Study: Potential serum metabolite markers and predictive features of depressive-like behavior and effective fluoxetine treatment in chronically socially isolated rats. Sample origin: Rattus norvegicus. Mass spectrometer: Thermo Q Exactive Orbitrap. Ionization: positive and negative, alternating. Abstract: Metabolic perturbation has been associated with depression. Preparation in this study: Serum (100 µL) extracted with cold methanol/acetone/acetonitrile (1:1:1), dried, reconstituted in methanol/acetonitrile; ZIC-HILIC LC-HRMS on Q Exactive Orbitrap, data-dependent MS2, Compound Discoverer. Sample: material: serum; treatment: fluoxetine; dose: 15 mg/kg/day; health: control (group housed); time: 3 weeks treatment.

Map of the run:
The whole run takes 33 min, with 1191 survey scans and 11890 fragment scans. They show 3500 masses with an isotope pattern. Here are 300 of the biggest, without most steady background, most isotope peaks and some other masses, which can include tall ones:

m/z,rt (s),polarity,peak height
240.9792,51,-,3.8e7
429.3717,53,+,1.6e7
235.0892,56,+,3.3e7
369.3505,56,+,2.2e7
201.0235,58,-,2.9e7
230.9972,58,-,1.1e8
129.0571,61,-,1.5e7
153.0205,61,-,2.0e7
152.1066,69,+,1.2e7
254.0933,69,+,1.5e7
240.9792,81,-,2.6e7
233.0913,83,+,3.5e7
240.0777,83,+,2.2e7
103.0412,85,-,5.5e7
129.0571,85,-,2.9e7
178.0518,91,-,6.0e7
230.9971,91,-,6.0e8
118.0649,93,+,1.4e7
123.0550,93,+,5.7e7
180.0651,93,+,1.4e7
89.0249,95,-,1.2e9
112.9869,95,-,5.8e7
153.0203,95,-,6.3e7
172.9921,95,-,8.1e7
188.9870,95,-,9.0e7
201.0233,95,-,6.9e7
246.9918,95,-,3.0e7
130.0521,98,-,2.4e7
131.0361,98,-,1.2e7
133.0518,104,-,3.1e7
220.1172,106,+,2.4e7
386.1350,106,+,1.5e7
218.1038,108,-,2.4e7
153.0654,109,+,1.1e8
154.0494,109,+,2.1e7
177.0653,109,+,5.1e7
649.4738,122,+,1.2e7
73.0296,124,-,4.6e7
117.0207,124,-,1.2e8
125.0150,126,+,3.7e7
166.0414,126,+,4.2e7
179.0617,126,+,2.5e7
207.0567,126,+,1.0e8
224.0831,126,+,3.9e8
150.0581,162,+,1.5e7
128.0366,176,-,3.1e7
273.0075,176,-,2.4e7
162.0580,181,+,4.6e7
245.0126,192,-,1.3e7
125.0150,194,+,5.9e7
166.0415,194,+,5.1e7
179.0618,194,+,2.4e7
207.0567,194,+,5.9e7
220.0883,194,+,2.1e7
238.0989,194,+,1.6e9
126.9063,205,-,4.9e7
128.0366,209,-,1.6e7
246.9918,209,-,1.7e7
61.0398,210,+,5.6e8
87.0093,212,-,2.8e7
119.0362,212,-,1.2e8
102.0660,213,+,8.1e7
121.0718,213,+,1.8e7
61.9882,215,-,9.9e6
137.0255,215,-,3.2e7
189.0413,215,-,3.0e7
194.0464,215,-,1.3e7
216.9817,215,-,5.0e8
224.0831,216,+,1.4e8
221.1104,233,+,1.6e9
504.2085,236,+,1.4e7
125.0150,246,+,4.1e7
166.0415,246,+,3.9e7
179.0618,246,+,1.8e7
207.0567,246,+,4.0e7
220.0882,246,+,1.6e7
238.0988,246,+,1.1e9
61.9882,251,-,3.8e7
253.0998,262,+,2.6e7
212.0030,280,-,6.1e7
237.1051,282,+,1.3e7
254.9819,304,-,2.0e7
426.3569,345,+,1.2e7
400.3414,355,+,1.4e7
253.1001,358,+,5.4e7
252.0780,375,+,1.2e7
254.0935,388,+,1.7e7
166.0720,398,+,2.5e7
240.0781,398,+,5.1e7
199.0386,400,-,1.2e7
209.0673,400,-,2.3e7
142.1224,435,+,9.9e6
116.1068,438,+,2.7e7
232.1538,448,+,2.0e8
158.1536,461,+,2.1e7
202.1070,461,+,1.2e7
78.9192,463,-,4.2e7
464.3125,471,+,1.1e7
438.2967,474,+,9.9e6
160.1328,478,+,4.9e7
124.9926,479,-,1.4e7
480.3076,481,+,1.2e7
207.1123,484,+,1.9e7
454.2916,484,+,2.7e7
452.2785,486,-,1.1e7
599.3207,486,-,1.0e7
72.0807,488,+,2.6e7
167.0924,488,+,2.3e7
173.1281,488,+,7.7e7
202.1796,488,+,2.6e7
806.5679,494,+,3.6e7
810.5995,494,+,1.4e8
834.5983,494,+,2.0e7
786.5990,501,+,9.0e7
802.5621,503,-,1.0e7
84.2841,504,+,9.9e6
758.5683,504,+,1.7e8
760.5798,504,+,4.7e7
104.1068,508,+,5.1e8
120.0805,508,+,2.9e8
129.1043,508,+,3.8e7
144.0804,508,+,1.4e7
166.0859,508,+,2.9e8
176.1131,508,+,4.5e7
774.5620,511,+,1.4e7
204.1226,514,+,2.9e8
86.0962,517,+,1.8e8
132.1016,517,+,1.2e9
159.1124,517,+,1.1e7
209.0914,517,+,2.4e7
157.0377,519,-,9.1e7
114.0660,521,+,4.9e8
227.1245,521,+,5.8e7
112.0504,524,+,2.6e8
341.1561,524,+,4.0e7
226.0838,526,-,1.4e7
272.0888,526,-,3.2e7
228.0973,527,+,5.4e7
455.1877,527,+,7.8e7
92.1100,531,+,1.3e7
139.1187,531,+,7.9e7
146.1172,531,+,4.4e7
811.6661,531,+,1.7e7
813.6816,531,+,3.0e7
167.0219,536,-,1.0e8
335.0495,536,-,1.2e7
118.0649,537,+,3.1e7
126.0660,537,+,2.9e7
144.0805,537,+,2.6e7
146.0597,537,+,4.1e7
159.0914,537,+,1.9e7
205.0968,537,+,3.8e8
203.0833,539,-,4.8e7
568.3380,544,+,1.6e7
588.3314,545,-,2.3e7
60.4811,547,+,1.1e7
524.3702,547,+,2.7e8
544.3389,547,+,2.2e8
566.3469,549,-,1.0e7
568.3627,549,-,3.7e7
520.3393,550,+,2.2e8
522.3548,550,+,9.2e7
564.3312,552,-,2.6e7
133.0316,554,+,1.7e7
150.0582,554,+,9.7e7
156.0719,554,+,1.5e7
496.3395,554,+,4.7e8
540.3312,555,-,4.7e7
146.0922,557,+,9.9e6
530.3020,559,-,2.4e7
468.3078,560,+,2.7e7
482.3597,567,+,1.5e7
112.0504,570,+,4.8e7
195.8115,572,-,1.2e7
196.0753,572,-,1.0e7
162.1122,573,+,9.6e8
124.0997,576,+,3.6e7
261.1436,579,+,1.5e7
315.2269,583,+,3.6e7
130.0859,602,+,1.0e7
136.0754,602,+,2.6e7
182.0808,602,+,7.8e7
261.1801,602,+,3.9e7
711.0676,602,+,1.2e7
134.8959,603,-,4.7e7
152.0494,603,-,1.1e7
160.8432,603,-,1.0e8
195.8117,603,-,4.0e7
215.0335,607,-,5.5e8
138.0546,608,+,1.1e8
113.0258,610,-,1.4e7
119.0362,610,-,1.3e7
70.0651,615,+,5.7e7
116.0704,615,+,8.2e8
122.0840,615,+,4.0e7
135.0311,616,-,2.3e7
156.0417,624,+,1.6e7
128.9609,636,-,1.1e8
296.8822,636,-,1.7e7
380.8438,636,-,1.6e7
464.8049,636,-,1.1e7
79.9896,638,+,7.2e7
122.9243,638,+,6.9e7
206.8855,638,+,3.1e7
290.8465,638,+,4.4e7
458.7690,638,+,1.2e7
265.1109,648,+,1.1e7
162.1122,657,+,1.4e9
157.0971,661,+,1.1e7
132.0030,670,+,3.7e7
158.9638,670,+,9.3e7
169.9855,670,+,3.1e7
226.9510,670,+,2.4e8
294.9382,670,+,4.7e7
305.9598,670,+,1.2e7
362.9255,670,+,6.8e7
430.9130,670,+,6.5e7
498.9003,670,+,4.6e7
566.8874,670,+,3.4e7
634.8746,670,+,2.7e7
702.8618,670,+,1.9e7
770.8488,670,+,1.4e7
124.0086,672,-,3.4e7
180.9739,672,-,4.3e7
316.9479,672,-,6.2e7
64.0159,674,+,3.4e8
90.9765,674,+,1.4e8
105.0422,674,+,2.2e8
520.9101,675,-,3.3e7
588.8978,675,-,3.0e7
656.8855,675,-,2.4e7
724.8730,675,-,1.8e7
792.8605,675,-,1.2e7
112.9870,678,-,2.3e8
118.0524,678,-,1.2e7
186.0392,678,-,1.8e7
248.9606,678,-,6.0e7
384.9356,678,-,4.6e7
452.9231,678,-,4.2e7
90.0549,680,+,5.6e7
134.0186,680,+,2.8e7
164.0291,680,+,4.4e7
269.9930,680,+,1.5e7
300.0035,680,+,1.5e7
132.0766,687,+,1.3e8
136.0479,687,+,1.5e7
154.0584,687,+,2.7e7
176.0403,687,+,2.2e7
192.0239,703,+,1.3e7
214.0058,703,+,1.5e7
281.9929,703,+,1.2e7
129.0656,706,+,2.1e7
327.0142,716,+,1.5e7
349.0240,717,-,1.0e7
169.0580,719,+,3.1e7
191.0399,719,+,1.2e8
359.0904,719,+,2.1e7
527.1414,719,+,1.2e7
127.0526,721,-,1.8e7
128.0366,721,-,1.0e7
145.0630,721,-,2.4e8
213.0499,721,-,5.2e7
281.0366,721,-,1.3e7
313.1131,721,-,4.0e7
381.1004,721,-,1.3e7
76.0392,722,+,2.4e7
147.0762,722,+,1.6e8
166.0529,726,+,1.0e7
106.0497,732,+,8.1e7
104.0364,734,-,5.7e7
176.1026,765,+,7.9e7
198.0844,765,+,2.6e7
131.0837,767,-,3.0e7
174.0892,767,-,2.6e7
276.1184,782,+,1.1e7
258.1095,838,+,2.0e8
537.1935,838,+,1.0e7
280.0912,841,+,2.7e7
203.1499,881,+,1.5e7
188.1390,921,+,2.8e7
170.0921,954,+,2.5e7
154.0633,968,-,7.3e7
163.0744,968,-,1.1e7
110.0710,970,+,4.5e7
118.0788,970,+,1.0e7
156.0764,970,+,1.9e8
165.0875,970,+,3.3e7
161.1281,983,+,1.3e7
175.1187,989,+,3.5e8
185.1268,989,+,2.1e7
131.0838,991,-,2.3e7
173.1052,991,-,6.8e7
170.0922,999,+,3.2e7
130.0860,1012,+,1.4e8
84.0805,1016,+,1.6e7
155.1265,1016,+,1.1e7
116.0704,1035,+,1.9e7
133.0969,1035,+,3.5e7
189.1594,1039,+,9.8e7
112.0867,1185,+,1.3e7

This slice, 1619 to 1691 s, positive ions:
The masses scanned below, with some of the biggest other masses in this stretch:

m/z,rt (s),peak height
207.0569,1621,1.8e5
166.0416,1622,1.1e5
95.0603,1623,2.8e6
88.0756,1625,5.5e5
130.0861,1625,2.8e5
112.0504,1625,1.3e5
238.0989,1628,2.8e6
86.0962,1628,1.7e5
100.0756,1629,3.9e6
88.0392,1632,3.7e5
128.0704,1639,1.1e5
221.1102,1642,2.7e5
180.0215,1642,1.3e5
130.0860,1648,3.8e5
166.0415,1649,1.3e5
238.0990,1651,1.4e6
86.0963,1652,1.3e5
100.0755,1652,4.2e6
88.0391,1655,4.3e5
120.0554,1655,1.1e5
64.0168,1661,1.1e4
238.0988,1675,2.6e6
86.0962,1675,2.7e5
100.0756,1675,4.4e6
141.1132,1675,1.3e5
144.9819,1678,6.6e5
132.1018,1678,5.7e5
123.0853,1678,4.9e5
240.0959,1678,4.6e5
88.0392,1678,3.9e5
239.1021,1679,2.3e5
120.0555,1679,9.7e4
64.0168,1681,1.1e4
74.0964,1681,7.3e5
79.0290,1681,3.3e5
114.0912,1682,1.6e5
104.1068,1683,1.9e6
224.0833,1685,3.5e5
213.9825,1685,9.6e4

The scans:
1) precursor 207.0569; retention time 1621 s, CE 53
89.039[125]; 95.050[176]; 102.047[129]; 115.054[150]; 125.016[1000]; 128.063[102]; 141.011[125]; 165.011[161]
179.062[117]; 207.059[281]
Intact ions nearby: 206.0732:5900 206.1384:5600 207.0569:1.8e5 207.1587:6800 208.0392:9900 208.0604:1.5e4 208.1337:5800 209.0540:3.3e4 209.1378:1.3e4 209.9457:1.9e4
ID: Composition C12H12ClO+; not identified further.
Peak formulas, by exact mass: 207.059: C12H12ClO+ (precursor); 179.062: C11H12Cl+ loss of CO; 165.011: C9H6ClO+ loss of C3H6; 141.011: C7H6ClO+ loss of C5H6; 128.063: C10H8+•; 125.016: C7H6Cl+ loss of C5H6O; 115.054: C9H7+ loss of C3H5ClO; 102.047: C8H6+•; 95.050: C6H7O+ loss of C6H5Cl; 89.039: C7H5+ loss of C5H7ClO
Possible structures for C12H13ClO2 [M+H-H2O]+ (probability): 2-(2-chlorophenyl)-2-hydroxycyclohexan-1-one, O=C1CCCCC1(O)c1ccccc1Cl (15%); other (85%)

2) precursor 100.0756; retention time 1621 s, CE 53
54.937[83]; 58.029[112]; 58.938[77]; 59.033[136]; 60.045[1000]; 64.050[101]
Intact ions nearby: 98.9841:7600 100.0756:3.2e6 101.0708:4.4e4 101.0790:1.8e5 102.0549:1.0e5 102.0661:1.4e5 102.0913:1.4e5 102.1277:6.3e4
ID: Composition C5H10NO+; not identified further.
Peak formulas, by exact mass: 60.045: C2H6NO+ loss of C3H4; 58.029: C2H4NO+ loss of C3H6

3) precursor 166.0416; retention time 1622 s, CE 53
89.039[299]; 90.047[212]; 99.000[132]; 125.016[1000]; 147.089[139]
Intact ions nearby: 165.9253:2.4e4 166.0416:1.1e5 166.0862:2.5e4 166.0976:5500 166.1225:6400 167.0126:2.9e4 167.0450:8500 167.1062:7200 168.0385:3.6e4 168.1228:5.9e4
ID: Composition C9H9ClN+; not identified further.
Peak formulas, by exact mass: 125.016: C7H6Cl+ loss of C2H3N; 99.000: C5H4Cl+ loss of C4H5N; 90.047: C7H6+•; 89.039: C7H5+ loss of C2H4ClN

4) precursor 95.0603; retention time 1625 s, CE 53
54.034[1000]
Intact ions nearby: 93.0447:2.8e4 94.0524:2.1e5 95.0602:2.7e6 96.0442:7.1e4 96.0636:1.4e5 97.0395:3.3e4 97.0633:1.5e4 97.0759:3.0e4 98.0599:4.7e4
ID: Composition C5H7N2+; not identified further.
Peak formulas, by exact mass: 54.034: C3H4N+ loss of C2H3N

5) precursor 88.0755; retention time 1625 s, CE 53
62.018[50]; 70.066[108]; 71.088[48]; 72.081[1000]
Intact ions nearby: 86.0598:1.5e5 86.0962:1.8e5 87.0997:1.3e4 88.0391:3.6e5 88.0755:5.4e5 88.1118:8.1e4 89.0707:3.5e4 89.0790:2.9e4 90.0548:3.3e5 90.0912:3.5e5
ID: Composition C4H10NO+; not identified further.

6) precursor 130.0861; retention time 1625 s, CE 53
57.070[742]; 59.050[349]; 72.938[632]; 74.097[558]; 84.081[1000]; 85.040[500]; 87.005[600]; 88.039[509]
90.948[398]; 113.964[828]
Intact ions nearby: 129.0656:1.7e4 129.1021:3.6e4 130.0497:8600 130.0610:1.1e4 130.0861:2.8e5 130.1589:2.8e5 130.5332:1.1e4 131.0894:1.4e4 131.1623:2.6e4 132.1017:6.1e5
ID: Composition C6H12NO2+; not identified further.
Peak formulas, by exact mass: 88.039: C3H6NO2+ loss of C3H6; 84.081: C5H10N+ loss of CH2O2; 74.097: C4H12N+ loss of C2O2; 59.050: C3H7O+ loss of C3H5NO; 57.070: C4H9+ loss of C2H3NO2

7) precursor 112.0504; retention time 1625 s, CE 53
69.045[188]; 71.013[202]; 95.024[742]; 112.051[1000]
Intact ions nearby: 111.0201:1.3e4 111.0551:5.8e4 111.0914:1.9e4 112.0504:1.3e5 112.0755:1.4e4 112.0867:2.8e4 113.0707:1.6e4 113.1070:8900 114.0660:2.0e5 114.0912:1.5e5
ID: Likely formula C4H5N3O ([M+H]+, ion C4H6N3O+).
Peak formulas, by exact mass: 112.051: C4H6N3O+ (precursor); 95.024: C4H3N2O+ loss of NH3; 69.045: C3H5N2+ loss of HNCO
Possible structures for C4H5N3O [M+H]+ (probability): Cytosine, N=c1ccnc(O)[nH]1 (34%); Imexon, NC1=NC(=O)N2CC12 (7%); other (59%)

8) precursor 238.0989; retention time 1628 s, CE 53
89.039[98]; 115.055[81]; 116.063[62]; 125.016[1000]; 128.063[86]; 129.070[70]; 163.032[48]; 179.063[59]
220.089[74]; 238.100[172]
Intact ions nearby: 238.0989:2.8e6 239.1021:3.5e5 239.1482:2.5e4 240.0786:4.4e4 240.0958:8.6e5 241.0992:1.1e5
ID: Neutral formula C13H16ClNO ([M+H]+); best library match Ketamine, SMILES c1ccc(Cl)c(C2(NC)CCCCC2=O)c1.
Peak formulas, by exact mass: 238.100: C13H17ClNO+ (precursor); 163.032: C10H8Cl+ loss of C3H9NO; 129.070: C10H9+ loss of C3H8ClNO; 125.016: C7H6Cl+ chlorobenzyl; 115.055: C9H7+ loss of C4H10ClNO; 89.039: C7H5+ loss of C6H12ClNO

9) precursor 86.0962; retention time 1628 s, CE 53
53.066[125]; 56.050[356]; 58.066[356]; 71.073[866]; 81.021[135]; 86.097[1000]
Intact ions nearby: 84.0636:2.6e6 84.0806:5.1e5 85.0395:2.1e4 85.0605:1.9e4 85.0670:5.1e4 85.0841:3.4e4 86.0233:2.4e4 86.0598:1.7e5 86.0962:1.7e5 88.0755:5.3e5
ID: Composition C5H12N+; not identified further.
Peak formulas, by exact mass: 86.097: C5H12N+ (precursor); 58.066: C3H8N+ loss of C2H4; 56.050: C3H6N+ loss of C2H6

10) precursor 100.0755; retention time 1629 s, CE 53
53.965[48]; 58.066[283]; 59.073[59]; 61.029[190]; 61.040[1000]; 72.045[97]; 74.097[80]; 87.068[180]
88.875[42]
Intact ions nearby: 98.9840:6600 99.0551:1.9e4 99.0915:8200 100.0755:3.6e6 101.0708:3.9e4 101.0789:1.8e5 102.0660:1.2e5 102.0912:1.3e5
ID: Composition C5H10NO+; not identified further. Some main peaks are unassigned, so the spectrum may be mixed.

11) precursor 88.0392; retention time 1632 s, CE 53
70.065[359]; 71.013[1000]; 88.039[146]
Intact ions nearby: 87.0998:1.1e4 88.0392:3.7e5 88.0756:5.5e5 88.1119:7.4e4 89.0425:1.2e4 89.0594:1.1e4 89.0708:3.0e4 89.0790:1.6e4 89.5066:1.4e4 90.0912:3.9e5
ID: Composition C3H6NO2+; not identified further.
Peak formulas, by exact mass: 88.039: C3H6NO2+ (precursor); 71.013: C3H3O2+ loss of NH3

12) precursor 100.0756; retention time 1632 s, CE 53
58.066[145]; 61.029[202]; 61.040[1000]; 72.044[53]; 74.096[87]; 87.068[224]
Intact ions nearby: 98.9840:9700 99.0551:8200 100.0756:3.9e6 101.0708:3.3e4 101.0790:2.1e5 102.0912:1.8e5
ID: Composition C5H10NO+; not identified further. Some main peaks are unassigned, so the spectrum may be mixed.

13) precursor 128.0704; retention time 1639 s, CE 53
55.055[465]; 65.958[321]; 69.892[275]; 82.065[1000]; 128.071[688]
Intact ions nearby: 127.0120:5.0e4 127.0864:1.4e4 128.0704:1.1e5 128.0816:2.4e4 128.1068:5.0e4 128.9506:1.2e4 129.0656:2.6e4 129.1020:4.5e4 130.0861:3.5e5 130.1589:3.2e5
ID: Composition C6H10NO2+; not identified further.
Peak formulas, by exact mass: 128.071: C6H10NO2+ (precursor); 82.065: C5H8N+ loss of CH2O2; 55.055: C4H7+ loss of C2H3NO2
Possible structures for C6H9NO2 [M+H]+ (probability): 2,3,4,5-tetrahydropyridine-2-carboxylic acid, O=C(O)C1CCCC=N1 (25%); 4-methyl-2-pyrroline-5-carboxylic acid, CC1C=CNC1C(=O)O (12%); 4-Methylene-proline, C=C1CNC(C(=O)O)C1 (11%); other (52%)

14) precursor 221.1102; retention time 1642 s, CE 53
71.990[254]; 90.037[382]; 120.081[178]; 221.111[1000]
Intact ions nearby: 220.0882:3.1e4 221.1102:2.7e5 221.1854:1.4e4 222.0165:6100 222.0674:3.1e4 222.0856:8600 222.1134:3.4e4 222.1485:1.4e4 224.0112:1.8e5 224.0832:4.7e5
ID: Best structure, with high confidence: Xylazine, Cc1cccc(C)c1NC1=NCCCS1 (C12H16N2S, [M+H]+).
Peak formulas, by exact mass: 221.111: C12H17N2S+ (precursor); 120.081: C8H10N+ loss of C4H7NS; 90.037: C3H8NS+ loss of C9H9N; 71.990: C2H2NS+ loss of C10H15N
Possible structures for C12H16N2S [M+H]+ (probability): Xylazine, Cc1cccc(C)c1NC1=NCCCS1 (90%); other (10%)

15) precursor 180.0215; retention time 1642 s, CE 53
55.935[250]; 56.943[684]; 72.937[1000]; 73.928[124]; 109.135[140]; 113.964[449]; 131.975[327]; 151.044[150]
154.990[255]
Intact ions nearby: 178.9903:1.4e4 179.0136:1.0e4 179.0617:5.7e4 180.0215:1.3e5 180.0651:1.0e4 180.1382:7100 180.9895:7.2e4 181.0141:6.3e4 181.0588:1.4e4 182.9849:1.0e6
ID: Likely inorganic or metal-containing ion.

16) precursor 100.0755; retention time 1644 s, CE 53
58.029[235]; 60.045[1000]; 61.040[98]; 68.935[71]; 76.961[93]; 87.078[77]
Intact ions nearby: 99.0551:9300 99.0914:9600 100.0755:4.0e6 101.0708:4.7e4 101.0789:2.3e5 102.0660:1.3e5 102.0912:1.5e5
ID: Composition C5H10NO+; not identified further.
Peak formulas, by exact mass: 60.045: C2H6NO+ loss of C3H4; 58.029: C2H4NO+ loss of C3H6

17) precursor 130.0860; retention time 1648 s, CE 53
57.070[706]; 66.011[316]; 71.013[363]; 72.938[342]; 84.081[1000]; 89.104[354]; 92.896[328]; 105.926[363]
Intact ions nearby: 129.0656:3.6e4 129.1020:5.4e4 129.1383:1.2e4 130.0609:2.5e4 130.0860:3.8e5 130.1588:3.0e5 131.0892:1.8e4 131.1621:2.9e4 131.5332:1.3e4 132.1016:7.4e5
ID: Composition C6H12NO2+; not identified further.
Peak formulas, by exact mass: 84.081: C5H10N+ loss of CH2O2; 71.013: C3H3O2+ loss of C3H9N; 66.011: C4H2O+•; 57.070: C4H9+ loss of C2H3NO2

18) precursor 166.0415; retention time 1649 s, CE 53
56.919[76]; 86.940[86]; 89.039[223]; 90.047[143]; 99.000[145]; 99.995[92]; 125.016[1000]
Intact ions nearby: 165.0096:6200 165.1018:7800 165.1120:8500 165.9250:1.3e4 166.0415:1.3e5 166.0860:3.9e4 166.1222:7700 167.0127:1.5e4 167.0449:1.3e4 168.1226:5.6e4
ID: Composition C9H9ClN+; not identified further.
Peak formulas, by exact mass: 125.016: C7H6Cl+ loss of C2H3N; 99.995: C4H3ClN+ loss of C5H6; 99.000: C5H4Cl+ loss of C4H5N; 90.047: C7H6+•; 89.039: C7H5+ loss of C2H4ClN

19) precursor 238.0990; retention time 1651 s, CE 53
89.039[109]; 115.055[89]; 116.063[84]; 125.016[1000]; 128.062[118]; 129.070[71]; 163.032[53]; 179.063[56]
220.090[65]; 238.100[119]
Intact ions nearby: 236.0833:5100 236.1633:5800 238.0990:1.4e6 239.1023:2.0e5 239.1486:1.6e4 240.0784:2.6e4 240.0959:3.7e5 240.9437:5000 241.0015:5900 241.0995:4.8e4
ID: Putatively Ketamine (C13H16ClNO, [M+H]+): CNC1(c2ccccc2Cl)CCCCC1=O.
Peak formulas, by exact mass: 238.100: C13H17ClNO+ (precursor); 163.032: C10H8Cl+ loss of C3H9NO; 129.070: C10H9+ loss of C3H8ClNO; 128.062: C10H8+•; 125.016: C7H6Cl+ chlorobenzyl; 115.055: C9H7+ loss of C4H10ClNO; 89.039: C7H5+ loss of C6H12ClNO

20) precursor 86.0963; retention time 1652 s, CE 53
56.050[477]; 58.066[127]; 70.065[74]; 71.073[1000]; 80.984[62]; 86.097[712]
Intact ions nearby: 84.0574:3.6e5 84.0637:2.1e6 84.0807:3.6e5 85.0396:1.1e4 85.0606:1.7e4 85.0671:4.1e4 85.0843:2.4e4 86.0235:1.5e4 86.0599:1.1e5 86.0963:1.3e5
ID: Composition C5H12N+; not identified further. A better scan would help confirm this.
Peak formulas, by exact mass: 86.097: C5H12N+ (precursor); 70.065: C4H8N+ loss of CH4; 58.066: C3H8N+ loss of C2H4; 56.050: C3H6N+ loss of C2H6

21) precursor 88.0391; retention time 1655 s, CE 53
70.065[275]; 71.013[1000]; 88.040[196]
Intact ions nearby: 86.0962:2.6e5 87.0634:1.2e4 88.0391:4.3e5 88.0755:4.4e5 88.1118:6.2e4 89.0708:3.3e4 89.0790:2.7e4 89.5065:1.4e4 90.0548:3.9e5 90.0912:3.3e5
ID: Composition C3H6NO2+; not identified further.
Peak formulas, by exact mass: 88.040: C3H6NO2+ (precursor); 71.013: C3H3O2+ loss of NH3

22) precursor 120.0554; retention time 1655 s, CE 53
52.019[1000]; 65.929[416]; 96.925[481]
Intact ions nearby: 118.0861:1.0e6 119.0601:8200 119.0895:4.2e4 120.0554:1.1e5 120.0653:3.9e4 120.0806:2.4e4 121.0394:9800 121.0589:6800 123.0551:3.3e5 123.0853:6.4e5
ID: Composition C6H6N3+; not identified further.
Peak formulas, by exact mass: 52.019: C3H2N+ loss of C3H4N2

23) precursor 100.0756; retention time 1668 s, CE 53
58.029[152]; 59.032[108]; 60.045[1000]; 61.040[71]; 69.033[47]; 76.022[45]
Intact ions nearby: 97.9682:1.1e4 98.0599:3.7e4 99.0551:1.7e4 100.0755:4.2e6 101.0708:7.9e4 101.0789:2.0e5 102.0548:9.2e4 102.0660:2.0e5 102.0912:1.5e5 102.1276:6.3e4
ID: Composition C5H10NO+; not identified further.
Peak formulas, by exact mass: 69.033: C4H5O+ loss of CH5N; 60.045: C2H6NO+ loss of C3H4; 58.029: C2H4NO+ loss of C3H6

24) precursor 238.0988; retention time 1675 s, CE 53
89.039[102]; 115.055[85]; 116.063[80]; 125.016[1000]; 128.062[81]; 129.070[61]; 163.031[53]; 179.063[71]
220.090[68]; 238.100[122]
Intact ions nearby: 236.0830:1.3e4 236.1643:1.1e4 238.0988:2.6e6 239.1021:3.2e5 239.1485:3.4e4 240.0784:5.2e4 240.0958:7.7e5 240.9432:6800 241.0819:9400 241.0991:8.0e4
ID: Putatively Ketamine (C13H16ClNO, [M+H]+): CNC1(c2ccccc2Cl)CCCCC1=O.
Peak formulas, by exact mass: 238.100: C13H17ClNO+ (precursor); 163.031: C10H8Cl+ loss of C3H9NO; 129.070: C10H9+ loss of C3H8ClNO; 125.016: C7H6Cl+ chlorobenzyl; 115.055: C9H7+ loss of C4H10ClNO; 89.039: C7H5+ loss of C6H12ClNO

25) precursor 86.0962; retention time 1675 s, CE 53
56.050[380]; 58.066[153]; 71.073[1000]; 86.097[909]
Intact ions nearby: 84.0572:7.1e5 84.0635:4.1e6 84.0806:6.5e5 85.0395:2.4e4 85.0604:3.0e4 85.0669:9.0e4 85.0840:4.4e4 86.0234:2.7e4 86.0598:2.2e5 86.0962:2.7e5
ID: Composition C5H12N+; not identified further.
Peak formulas, by exact mass: 86.097: C5H12N+ (precursor); 58.066: C3H8N+ loss of C2H4; 56.050: C3H6N+ loss of C2H6

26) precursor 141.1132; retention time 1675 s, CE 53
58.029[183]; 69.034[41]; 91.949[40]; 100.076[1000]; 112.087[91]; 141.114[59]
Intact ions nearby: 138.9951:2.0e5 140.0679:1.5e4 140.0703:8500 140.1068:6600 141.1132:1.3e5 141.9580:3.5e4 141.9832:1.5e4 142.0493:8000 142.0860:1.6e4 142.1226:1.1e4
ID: Tentative composition C6H13N4+. A better scan would help confirm this. Some main peaks are unassigned, so the spectrum may be mixed.

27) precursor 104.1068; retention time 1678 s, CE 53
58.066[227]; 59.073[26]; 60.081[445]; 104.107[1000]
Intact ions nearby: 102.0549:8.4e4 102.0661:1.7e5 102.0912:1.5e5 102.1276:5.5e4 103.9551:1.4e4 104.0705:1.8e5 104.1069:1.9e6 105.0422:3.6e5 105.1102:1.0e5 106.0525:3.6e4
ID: Likely Choline, C[N+](C)(C)CCO (C5H14NO, [M]+).
Peak formulas, by exact mass: 104.107: C5H14NO+ (precursor); 60.081: C3H10N+ protonated trimethylamine; 58.066: C3H8N+ dimethyliminium
Possible structures for C5H14NO [M]+ (probability): Choline, C[N+](C)(C)CCO (85%); other (15%)

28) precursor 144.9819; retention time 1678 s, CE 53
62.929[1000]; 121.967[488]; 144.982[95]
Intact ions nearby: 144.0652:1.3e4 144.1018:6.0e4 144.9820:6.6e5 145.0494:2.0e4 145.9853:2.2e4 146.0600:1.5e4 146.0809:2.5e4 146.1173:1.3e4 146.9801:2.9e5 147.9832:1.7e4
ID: Likely inorganic or metal-containing ion.

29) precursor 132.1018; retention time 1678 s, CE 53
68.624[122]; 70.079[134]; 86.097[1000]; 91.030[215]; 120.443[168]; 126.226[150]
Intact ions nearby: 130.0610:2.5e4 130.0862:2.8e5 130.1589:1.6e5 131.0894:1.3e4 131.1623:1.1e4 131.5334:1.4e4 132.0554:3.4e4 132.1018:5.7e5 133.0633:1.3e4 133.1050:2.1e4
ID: Likely formula C6H13NO2 ([M+H]+, ion C6H14NO2+).
Peak formulas, by exact mass: 86.097: C5H12N+ loss of CH2O2
Possible structures for C6H13NO2 [M+H]+ (probability): Isoleucine, CCC(C)C(N)C(=O)O (27%); Leucine, CC(C)CC(N)C(=O)O (6%); other (67%)

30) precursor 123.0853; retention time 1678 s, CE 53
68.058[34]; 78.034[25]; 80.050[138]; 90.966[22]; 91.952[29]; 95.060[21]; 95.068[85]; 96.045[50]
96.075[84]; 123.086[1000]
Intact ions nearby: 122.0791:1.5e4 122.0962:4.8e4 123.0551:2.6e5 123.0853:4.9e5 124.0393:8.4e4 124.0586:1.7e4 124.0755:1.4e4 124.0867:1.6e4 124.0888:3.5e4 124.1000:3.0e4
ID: Precursor loses HCN to 96.075.

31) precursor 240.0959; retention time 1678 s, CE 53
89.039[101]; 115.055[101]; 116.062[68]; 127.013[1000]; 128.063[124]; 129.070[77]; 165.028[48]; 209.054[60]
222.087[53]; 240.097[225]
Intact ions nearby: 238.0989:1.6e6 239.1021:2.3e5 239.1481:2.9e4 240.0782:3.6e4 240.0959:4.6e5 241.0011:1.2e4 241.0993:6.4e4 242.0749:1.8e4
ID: Composition C13H17ClNO+; not identified further. What was isolated is the M+2 isotope of that ion.

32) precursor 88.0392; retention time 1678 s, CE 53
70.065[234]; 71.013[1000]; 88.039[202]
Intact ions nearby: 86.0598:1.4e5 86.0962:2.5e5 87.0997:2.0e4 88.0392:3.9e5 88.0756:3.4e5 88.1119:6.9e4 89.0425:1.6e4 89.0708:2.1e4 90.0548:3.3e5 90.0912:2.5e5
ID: Composition C3H6NO2+; not identified further.
Peak formulas, by exact mass: 88.039: C3H6NO2+ (precursor); 71.013: C3H3O2+ loss of NH3

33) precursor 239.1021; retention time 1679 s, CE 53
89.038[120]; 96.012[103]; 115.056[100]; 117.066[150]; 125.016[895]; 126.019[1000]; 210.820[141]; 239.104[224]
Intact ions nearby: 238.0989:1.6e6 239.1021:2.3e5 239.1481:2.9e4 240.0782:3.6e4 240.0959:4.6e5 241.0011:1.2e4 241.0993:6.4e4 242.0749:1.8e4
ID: Composition C13H17ClNO+; not identified further. What was isolated is the M+1 isotope of that ion.

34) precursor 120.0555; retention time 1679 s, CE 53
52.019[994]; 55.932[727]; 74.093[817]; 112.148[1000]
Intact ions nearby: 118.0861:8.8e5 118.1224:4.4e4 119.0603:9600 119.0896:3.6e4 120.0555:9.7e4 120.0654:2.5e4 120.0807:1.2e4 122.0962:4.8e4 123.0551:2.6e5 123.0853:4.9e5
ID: Tentative composition C6H6N3+. A better scan would help confirm this. Some main peaks are unassigned, so the spectrum may be mixed.

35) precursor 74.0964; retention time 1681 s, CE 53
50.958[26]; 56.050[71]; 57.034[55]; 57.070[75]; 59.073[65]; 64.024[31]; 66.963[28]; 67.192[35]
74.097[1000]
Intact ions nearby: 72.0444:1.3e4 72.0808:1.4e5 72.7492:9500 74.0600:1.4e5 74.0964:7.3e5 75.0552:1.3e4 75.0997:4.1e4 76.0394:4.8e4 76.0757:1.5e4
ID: Tentatively N-Butylamine, CCCCN (C4H11N, [M+H]+).

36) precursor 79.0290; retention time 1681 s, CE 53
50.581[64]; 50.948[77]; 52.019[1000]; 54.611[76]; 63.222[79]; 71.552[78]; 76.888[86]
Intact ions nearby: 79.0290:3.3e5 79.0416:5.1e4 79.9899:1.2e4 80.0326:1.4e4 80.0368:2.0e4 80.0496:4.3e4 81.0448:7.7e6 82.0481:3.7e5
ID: Composition C4H3N2+; not identified further.
Peak formulas, by exact mass: 52.019: C3H2N+ loss of HCN
Possible structures for C4H2N2 [M+H]+ (probability): fumaronitrile, N#CC=CC#N (24%); 2,6-diazabicyclo[2.2.0]hexa-1(6),2,4-triene, c1nc2ncc1-2 (3%); other (73%)

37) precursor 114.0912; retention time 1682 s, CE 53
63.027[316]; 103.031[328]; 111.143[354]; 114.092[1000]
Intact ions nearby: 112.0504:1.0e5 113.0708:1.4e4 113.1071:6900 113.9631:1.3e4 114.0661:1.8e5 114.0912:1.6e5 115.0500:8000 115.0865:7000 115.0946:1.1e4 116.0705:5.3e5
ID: Tentative composition C6H12NO+. The spectrum may be mixed.

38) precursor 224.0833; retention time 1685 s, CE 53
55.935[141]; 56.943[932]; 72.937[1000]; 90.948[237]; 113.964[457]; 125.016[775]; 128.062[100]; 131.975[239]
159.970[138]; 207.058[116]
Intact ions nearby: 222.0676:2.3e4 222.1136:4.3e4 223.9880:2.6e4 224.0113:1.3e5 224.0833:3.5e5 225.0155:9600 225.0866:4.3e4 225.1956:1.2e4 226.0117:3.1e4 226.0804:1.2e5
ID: Precursor loses NH3 to 207.058.

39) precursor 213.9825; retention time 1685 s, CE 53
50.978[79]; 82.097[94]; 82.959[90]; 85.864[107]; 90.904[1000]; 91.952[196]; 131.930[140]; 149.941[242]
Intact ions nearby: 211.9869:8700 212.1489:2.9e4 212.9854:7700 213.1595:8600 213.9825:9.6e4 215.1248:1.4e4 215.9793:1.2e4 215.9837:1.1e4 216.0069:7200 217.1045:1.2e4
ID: Likely inorganic or metal-containing ion. A better scan would help confirm this.

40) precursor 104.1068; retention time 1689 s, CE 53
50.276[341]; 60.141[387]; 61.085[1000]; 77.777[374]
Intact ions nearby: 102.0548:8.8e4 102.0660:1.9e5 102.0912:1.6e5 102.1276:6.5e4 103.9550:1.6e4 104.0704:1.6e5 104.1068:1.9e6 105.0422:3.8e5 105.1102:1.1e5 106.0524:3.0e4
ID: Composition C5H14NO+; not identified further. A better scan would help confirm this. Some main peaks are unassigned, so the spectrum may be mixed.

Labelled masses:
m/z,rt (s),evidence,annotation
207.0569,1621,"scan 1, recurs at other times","C12H12ClO+ (perhaps background, or a peak's tail)"
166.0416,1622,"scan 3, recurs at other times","C9H9ClN+ (perhaps background, or a peak's tail)"
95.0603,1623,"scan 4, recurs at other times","C5H7N2+ (perhaps background, or a peak's tail)"
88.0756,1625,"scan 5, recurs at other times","probably C4H10NO+ (perhaps background, or a peak's tail)"
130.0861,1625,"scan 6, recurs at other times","C6H12NO2+ (perhaps background, or a peak's tail)"
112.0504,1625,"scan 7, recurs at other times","probably C4H5N3O [M+H]+ (perhaps background, or a peak's tail)"
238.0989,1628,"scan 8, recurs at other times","putatively Ketamine, C13H16ClNO [M+H]+ (perhaps background, or a peak's tail)"
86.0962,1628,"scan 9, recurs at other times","C5H12N+ (perhaps background, or a peak's tail)"
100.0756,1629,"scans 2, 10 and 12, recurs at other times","C5H10NO+ (perhaps background, or a peak's tail)"
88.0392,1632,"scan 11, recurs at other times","C3H6NO2+ (perhaps background, or a peak's tail)"
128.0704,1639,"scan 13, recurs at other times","C6H10NO2+ (perhaps background, or a peak's tail)"
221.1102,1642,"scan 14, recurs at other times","Xylazine, C12H16N2S [M+H]+ (perhaps background, or a peak's tail)"
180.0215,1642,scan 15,probably an inorganic or metal-containing ion
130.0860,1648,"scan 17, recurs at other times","C6H12NO2+ (perhaps background, or a peak's tail)"
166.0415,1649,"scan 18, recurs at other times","C9H9ClN+ (perhaps background, or a peak's tail)"
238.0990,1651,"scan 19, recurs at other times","putatively Ketamine, C13H16ClNO [M+H]+ (perhaps background, or a peak's tail)"
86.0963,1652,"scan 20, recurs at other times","probably C5H12N+ (perhaps background, or a peak's tail)"
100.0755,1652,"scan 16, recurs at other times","C5H10NO+ (perhaps background, or a peak's tail)"
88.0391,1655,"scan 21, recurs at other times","C3H6NO2+ (perhaps background, or a peak's tail)"
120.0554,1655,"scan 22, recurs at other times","C6H6N3+ (perhaps background, or a peak's tail)"
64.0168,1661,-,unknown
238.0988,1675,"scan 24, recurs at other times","putatively Ketamine, C13H16ClNO [M+H]+ (perhaps background, or a peak's tail)"
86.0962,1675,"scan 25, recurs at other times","C5H12N+ (perhaps background, or a peak's tail)"
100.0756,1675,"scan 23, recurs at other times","C5H10NO+ (perhaps background, or a peak's tail)"
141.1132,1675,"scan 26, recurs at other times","tentatively C6H13N4+ (the spectrum may be mixed) (perhaps background, or a peak's tail)"
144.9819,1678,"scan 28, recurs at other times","probably an inorganic or metal-containing ion (perhaps background, or a peak's tail)"
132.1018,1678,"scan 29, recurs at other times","probably C6H13NO2 [M+H]+ (perhaps background, or a peak's tail)"
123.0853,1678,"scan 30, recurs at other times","unknown (perhaps background, or a peak's tail)"
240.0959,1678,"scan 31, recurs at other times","perhaps an isotope peak of C13H17ClNO+ (perhaps background, or a peak's tail)"
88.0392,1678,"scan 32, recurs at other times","C3H6NO2+ (perhaps background, or a peak's tail)"
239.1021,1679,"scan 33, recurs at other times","perhaps an isotope peak of C13H17ClNO+ (perhaps background, or a peak's tail)"
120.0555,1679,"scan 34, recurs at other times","tentatively C6H6N3+ (the spectrum may be mixed) (perhaps background, or a peak's tail)"
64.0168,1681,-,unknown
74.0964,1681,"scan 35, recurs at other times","tentatively N-Butylamine, C4H11N [M+H]+ (perhaps background, or a peak's tail)"
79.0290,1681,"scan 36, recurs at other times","C4H3N2+ (perhaps background, or a peak's tail)"
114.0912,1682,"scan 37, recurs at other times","tentatively C6H12NO+ (the spectrum may be mixed) (perhaps background, or a peak's tail)"
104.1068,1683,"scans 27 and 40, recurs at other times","likely Choline, C5H14NO [M]+ (perhaps background, or a peak's tail)"
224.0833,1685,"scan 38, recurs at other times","unknown (perhaps background, or a peak's tail)"
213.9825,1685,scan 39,probably an inorganic or metal-containing ion